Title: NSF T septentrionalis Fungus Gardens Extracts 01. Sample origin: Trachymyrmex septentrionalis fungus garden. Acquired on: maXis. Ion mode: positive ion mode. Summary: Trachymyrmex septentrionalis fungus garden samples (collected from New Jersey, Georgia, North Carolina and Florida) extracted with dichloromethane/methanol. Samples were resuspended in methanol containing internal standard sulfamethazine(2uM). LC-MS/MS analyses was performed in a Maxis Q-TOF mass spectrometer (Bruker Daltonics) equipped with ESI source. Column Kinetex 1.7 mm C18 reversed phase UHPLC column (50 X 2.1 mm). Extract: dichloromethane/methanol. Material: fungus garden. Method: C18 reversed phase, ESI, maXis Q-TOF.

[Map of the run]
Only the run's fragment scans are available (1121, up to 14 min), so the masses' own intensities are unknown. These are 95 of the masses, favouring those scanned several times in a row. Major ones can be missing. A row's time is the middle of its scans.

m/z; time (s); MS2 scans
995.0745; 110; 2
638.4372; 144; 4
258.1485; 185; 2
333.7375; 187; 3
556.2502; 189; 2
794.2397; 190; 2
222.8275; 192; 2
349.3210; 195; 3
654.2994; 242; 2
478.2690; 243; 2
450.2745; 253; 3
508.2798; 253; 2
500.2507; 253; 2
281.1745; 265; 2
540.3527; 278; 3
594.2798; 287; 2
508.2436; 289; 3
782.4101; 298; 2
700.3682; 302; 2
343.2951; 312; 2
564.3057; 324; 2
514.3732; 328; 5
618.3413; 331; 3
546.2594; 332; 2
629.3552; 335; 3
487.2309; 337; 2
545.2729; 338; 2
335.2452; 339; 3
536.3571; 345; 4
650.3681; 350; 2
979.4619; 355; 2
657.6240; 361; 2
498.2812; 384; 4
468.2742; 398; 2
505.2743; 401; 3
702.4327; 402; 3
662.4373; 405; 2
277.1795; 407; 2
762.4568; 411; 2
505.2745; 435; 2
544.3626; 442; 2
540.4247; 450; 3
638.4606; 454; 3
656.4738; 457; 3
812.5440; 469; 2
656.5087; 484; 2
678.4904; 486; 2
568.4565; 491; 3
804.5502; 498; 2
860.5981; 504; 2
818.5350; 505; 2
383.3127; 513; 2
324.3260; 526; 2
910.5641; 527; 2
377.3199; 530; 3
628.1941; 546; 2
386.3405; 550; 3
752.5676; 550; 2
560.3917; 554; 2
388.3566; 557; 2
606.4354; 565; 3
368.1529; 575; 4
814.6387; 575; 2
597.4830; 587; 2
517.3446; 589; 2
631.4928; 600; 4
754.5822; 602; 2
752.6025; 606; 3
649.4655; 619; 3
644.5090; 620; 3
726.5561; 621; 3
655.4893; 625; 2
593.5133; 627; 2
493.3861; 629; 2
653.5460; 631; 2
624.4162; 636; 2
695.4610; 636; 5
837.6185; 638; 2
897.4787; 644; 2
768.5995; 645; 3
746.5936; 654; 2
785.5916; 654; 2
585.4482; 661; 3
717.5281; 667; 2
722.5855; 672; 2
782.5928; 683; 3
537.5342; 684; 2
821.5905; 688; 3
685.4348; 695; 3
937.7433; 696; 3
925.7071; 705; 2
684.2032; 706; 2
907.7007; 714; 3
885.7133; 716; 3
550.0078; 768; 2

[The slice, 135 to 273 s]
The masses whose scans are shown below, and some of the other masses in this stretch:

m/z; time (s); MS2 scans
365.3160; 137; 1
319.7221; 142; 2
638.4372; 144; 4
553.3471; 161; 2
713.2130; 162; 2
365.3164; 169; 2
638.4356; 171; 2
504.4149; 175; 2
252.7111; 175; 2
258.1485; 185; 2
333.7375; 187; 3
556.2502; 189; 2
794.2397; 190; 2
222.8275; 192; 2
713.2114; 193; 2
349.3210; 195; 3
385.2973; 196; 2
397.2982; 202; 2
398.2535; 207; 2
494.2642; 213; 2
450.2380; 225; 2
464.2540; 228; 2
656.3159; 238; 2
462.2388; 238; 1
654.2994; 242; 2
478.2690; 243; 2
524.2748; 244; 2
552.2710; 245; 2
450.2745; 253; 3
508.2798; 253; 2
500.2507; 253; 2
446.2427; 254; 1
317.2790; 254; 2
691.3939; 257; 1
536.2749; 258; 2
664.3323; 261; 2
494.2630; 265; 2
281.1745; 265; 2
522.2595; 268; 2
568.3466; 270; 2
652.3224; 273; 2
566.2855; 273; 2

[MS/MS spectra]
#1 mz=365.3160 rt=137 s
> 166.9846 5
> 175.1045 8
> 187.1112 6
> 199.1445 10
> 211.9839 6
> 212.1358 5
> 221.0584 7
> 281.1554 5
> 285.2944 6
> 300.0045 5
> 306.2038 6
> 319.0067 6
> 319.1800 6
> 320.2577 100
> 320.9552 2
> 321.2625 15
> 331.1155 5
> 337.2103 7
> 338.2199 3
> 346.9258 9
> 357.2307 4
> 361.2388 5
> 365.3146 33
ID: Ion formula probably C22H41N2O2+. Confidence 0.87.
Peak formulas, by exact mass: m/z 187.1112 C13H15O+; m/z 199.1445 C10H19N2O2+; m/z 320.2577 C20H34NO2+; m/z 365.3146 C22H41N2O2+ precursor

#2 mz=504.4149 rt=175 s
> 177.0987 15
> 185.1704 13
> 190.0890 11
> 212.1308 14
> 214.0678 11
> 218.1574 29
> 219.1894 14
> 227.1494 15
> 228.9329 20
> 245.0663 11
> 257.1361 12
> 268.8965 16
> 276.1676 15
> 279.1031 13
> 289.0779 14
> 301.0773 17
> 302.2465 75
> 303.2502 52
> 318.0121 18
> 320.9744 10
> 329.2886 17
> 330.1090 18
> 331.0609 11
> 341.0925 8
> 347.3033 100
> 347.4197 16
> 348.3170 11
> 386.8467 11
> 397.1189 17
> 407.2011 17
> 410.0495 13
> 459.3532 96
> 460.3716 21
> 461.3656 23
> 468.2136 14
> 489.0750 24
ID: Ion formula probably C30H54N3O3+. A better scan would help confirm this. Some main peaks are unassigned, so the spectrum may be mixed.

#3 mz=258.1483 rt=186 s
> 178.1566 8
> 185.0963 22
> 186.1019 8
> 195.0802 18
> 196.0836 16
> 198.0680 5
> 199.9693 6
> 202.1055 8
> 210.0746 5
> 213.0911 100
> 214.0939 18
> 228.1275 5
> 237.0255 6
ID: Neutral losses: C2H7N to 213.0911. Candidate ion formulas, none certain: C16H20NO2+ 0.85. Top candidate: [M+H]+ of C16H19NO2. If C16H20NO2+: assigned product ions: 213.0911 C14H13O2+, 195.0802 C14H11O+, 185.0963 C13H13O+. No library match.

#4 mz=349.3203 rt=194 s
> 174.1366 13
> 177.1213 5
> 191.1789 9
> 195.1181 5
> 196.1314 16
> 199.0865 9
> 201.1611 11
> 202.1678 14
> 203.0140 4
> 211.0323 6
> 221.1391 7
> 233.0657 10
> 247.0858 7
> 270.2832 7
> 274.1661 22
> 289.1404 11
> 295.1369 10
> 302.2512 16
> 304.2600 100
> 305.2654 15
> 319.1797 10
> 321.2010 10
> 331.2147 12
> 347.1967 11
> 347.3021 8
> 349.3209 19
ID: Composition C22H41N2O+; not identified further. A better scan would help confirm this. Some main peaks are unassigned, so the spectrum may be mixed.

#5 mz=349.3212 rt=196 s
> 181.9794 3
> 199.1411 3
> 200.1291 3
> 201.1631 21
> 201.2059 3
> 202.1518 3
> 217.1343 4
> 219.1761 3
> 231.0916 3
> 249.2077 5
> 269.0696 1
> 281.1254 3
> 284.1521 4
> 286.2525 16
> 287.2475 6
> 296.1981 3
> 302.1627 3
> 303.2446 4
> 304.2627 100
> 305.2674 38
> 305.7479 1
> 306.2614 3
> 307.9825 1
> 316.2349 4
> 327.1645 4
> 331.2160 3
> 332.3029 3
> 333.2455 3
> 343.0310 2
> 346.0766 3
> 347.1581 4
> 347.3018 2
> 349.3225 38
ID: Composition C22H41N2O+; not identified further. Confidence 0.97.
Peak formulas, by exact mass: m/z 286.2525 C20H32N+; m/z 287.2475 C19H31N2+; m/z 304.2627 C20H34NO+; m/z 349.3225 C22H41N2O+ precursor
Possible structures for C22H40N2O [M+H]+ (probability): 0.14 CC1CCC2C13CCC1(C)OC2(C)C(NCCCCCN(C)C)C1C3; 0.04 CN(CCN)C1CCC2C3CCC4CC(O)CCC4(C)C3CCC21C; 0.82 none of these

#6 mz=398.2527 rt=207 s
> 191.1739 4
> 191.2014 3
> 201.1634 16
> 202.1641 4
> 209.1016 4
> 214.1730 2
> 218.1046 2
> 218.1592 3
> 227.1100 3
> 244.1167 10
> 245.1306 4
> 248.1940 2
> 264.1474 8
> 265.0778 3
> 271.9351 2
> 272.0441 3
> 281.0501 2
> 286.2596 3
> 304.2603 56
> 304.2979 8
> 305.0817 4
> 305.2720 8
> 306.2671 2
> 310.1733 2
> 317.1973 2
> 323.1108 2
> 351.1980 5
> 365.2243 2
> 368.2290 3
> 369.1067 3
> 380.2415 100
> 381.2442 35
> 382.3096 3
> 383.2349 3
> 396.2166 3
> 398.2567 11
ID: Ion formula probably C21H36NO6+. Confidence 0.54.
Peak formulas, by exact mass: m/z 201.1634 C15H21+; m/z 244.1167 C11H18NO5+; m/z 380.2415 C21H34NO5+; m/z 398.2567 C21H36NO6+ precursor

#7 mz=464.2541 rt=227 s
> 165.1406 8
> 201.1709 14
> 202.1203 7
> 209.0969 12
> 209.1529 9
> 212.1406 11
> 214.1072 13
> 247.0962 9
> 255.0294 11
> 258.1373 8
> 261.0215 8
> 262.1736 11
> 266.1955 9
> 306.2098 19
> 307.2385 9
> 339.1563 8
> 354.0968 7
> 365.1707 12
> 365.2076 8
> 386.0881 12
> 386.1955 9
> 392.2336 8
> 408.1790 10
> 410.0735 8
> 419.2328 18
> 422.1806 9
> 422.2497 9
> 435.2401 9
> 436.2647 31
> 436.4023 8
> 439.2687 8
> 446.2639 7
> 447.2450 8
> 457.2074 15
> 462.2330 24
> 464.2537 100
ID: Ion formula probably C27H34N3O4+. A better scan would help confirm this.

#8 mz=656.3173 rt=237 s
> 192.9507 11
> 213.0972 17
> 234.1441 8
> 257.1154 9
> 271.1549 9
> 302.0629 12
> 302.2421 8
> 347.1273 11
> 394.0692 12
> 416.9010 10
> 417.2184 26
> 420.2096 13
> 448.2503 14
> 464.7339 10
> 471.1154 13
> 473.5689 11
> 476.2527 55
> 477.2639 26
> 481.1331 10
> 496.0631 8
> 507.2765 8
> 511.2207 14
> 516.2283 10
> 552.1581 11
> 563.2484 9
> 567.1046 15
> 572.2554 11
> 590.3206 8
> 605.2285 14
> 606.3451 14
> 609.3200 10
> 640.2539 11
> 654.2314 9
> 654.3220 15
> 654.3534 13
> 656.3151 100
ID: Neutral losses: C6H12O6 to 476.2527. No formula scored well. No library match.

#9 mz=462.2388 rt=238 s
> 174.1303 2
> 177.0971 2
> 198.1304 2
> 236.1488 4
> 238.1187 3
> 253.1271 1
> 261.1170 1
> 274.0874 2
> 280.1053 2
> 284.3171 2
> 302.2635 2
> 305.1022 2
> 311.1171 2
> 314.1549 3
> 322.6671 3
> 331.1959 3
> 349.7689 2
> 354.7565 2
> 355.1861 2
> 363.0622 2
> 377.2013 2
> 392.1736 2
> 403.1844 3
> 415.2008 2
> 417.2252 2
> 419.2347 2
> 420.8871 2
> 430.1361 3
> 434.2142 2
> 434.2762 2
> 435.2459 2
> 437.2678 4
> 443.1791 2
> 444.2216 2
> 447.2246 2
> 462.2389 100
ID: Ion formula probably C27H32N3O4+. Another ion of the same compound would help confirm this.

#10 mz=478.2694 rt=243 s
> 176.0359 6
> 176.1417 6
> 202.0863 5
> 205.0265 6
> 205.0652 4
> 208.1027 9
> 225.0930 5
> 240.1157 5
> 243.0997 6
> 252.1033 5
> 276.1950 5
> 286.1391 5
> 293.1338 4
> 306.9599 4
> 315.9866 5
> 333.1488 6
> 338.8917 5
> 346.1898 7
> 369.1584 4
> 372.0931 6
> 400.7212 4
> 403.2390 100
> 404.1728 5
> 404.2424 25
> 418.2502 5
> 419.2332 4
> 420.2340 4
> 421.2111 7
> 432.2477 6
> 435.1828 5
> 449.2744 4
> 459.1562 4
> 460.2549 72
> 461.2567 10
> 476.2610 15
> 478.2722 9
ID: C28H36N3O4+; most likely C28H35N3O4 as [M+H]+. No structure assigned.

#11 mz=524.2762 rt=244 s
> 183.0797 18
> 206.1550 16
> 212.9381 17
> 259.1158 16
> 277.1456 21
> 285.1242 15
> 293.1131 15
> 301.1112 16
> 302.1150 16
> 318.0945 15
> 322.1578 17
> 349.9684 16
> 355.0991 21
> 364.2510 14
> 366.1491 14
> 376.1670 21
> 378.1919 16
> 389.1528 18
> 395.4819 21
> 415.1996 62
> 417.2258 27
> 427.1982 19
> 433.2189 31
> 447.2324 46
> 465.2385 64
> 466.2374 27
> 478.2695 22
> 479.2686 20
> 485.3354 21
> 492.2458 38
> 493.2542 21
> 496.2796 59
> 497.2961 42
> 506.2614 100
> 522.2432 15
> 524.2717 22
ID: Neutral losses: CO to 496.2796, CH2O2 to 478.2695. No formula scored well. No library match.

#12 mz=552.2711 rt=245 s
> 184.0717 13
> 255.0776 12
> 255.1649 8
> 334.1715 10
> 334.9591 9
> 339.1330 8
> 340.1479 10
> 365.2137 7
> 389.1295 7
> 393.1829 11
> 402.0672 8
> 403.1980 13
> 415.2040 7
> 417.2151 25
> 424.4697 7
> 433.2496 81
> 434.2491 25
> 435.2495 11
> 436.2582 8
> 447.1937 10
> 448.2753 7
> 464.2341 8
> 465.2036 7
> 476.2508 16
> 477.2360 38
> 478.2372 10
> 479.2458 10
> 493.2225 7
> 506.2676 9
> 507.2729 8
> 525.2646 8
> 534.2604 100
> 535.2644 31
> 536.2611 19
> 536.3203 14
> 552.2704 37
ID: Level 4: C28H35FN7O4+.
Peak formulas, by exact mass: m/z 334.1715 C21H21FN3+; m/z 339.1330 C19H19N2O4+; m/z 340.1479 C24H19FN+; m/z 389.1295 C23H18FN2O3+; m/z 393.1829 C21H22FN6O+; m/z 403.1980 C23H25N5O2+•; m/z 434.2491 C20H32N7O4+; m/z 447.1937 C24H24FN6O2+; m/z 465.2036 C24H26FN6O3+; m/z 476.2508 C26H32N6O3+•; m/z 477.2360 C26H31N5O4+•; m/z 479.2458 C27H32FN4O3+; m/z 506.2676 C27H33FN7O2+; m/z 507.2729 C27H35N6O4+; m/z 534.2604 C28H33FN7O3+; m/z 552.2704 C28H35FN7O4+ precursor

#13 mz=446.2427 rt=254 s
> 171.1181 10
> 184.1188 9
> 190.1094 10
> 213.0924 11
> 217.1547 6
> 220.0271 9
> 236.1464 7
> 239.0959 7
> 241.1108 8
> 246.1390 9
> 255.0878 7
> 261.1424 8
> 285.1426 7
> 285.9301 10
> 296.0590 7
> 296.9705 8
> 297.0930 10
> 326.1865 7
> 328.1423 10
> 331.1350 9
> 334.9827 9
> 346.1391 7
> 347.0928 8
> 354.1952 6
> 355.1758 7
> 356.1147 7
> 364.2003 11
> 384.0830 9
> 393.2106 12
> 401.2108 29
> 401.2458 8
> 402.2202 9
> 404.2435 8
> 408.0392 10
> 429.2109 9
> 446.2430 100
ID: Ion formula probably C27H32N3O3+. Another ion of the same compound would help confirm this.

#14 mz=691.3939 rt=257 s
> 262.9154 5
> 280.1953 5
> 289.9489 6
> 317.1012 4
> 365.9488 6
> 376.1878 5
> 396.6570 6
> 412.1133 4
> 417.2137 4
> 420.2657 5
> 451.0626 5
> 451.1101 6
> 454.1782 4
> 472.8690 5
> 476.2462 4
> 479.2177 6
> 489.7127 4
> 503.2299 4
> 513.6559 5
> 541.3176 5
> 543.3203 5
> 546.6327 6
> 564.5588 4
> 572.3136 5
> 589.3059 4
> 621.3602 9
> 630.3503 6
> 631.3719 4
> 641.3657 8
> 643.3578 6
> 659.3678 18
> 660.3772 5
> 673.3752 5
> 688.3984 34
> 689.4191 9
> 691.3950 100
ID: Neutral losses: CH4O to 659.3678, C2H4O2 to 631.3719. No formula scored well. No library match.

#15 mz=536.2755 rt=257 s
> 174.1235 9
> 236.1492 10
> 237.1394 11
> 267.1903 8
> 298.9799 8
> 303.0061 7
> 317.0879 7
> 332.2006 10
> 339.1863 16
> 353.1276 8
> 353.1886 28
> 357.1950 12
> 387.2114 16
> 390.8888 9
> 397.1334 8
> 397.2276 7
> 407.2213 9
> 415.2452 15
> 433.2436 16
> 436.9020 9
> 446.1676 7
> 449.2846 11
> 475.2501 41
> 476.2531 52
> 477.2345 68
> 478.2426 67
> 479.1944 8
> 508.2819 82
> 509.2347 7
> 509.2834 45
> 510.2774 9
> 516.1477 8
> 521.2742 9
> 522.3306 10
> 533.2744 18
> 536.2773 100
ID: Neutral losses: CO to 508.2819, C2H4O2 to 476.2531. No formula scored well. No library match.

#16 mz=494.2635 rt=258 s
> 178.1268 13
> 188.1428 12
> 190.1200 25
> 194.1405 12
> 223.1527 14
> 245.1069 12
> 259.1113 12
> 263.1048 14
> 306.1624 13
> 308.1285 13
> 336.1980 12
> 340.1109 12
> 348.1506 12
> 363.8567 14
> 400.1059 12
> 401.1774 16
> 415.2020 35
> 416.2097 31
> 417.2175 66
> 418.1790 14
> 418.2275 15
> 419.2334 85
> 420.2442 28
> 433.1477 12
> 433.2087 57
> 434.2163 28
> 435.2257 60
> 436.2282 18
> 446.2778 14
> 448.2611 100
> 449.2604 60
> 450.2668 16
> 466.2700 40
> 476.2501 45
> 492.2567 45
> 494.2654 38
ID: C28H36N3O5+; most likely C28H35N3O5 as [M+H]+. No structure assigned. Confidence 0.79.
Peak formulas, by exact mass: m/z 188.1428 C13H18N+; m/z 194.1405 C11H18N2O+•; m/z 245.1069 C17H13N2+; m/z 259.1113 C19H15O+; m/z 263.1048 C16H13N3O+•; m/z 306.1624 C21H22O2+•; m/z 308.1285 C19H18NO3+; m/z 348.1506 C26H20O+•; m/z 415.2020 C26H27N2O3+; m/z 416.2097 C26H28N2O3+•; m/z 417.2175 C26H29N2O3+; m/z 418.1790 C26H26O5+•; m/z 419.2334 C26H31N2O3+; m/z 435.2257 C26H31N2O4+; m/z 448.2611 C27H34N3O3+; m/z 466.2700 C27H36N3O4+; m/z 494.2654 C28H36N3O5+ precursor
Possible structures for C28H35N3O5 [M+H]+ (probability): 0.21 Paraherquamide, CN1C(=O)C23CC4C1(CN2CCC3(C)O)CC1(C(O)=Nc2c1ccc1c2OC=CC(C)(C)O1)C4(C)C; 0.04 CN1C(=O)C23CC4C1(CN2CCC3(C)O)CC1(C(=O)Nc2cc3c(cc21)OC(C)(C)C=CO3)C4(C)C; 0.75 none of these

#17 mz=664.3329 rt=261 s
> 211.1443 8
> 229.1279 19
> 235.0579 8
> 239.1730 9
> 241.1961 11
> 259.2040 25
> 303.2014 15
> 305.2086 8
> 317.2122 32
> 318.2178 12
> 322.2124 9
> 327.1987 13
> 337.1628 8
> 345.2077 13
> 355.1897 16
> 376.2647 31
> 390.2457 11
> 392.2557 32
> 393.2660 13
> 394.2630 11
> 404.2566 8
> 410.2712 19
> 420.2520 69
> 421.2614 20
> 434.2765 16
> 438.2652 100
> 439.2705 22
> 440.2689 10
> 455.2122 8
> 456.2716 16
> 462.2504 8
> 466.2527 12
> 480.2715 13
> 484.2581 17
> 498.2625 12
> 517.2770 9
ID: Ion formula probably C34H50NO12+. Confidence 0.78.
Peak formulas, by exact mass: m/z 317.2122 C20H29O3+; m/z 327.1987 C24H25N+•; m/z 337.1628 C18H25O6+; m/z 345.2077 C24H27NO+•; m/z 355.1897 C22H27O4+; m/z 376.2647 C26H34NO+; m/z 392.2557 C23H36O5+•; m/z 393.2660 C26H35NO2+•; m/z 404.2566 C27H34NO2+; m/z 420.2520 C27H34NO3+; m/z 421.2614 C27H35NO3+•; m/z 434.2765 C21H40NO8+; m/z 438.2652 C27H36NO4+; m/z 455.2122 C19H35O12+; m/z 456.2716 C24H40O8+•; m/z 462.2504 C25H36NO7+; m/z 480.2715 C26H40O8+•; m/z 484.2581 C32H36O4+•; m/z 498.2625 C32H36NO4+; m/z 517.2770 C29H41O8+

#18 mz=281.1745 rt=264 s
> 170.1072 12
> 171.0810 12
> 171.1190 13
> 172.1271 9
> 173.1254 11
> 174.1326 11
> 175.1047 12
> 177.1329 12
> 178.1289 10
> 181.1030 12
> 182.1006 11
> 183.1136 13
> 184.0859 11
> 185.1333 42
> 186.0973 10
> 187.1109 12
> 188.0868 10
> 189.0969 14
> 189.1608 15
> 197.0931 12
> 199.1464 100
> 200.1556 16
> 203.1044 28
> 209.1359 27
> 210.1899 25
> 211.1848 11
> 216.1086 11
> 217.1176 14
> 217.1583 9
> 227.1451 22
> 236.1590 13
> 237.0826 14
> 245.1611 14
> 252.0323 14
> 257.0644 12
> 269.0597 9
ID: Ion formula probably C16H25O4+. Some main peaks are unassigned, so the spectrum may be mixed.

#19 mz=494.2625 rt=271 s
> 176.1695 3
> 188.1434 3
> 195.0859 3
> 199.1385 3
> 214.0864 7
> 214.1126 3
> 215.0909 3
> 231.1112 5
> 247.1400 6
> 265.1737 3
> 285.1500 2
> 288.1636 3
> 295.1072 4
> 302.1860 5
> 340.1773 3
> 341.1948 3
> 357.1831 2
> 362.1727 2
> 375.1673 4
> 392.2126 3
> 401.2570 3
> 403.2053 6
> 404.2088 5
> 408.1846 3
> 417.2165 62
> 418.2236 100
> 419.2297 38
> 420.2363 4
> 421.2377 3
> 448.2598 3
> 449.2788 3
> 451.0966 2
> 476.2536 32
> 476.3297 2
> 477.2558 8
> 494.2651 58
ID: C28H36N3O5+; most likely C28H35N3O5 as [M+H]+. No structure assigned. Confidence 0.91.
Peak formulas, by exact mass: m/z 214.0864 C13H12NO2+; m/z 302.1860 C17H24N3O2+; m/z 417.2165 C26H29N2O3+; m/z 418.2236 C26H30N2O3+•; m/z 476.2536 C28H34N3O4+; m/z 494.2651 C28H36N3O5+ precursor

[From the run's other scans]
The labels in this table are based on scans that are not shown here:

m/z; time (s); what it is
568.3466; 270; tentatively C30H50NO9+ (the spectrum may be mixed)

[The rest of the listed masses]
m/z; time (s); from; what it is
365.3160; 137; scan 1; tentatively C22H41N2O2+
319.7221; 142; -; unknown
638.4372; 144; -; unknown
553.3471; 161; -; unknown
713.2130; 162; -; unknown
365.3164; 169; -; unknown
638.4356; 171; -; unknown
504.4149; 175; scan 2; tentatively C30H54N3O3+ (the spectrum may be mixed)
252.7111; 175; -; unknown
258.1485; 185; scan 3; unknown
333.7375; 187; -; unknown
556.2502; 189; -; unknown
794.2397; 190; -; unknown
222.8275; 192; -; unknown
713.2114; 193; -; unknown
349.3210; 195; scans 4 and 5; probably C22H41N2O+ (the spectrum may be mixed)
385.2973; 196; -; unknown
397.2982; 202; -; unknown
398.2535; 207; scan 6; tentatively C21H36NO6+
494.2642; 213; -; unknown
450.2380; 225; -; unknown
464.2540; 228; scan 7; tentatively C27H34N3O4+
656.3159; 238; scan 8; unknown
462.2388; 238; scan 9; tentatively C27H32N3O4+
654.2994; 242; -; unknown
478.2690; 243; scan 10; probably C28H35N3O4 [M+H]+
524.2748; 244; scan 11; unknown
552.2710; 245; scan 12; C28H35FN7O4+
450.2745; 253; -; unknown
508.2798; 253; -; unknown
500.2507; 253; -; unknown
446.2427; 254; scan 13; tentatively C27H32N3O3+
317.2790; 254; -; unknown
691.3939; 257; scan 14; unknown
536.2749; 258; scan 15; unknown
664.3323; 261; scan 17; tentatively C34H50NO12+
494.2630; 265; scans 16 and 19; probably C28H35N3O5 [M+H]+
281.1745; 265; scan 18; tentatively C16H25O4+ (the spectrum may be mixed)
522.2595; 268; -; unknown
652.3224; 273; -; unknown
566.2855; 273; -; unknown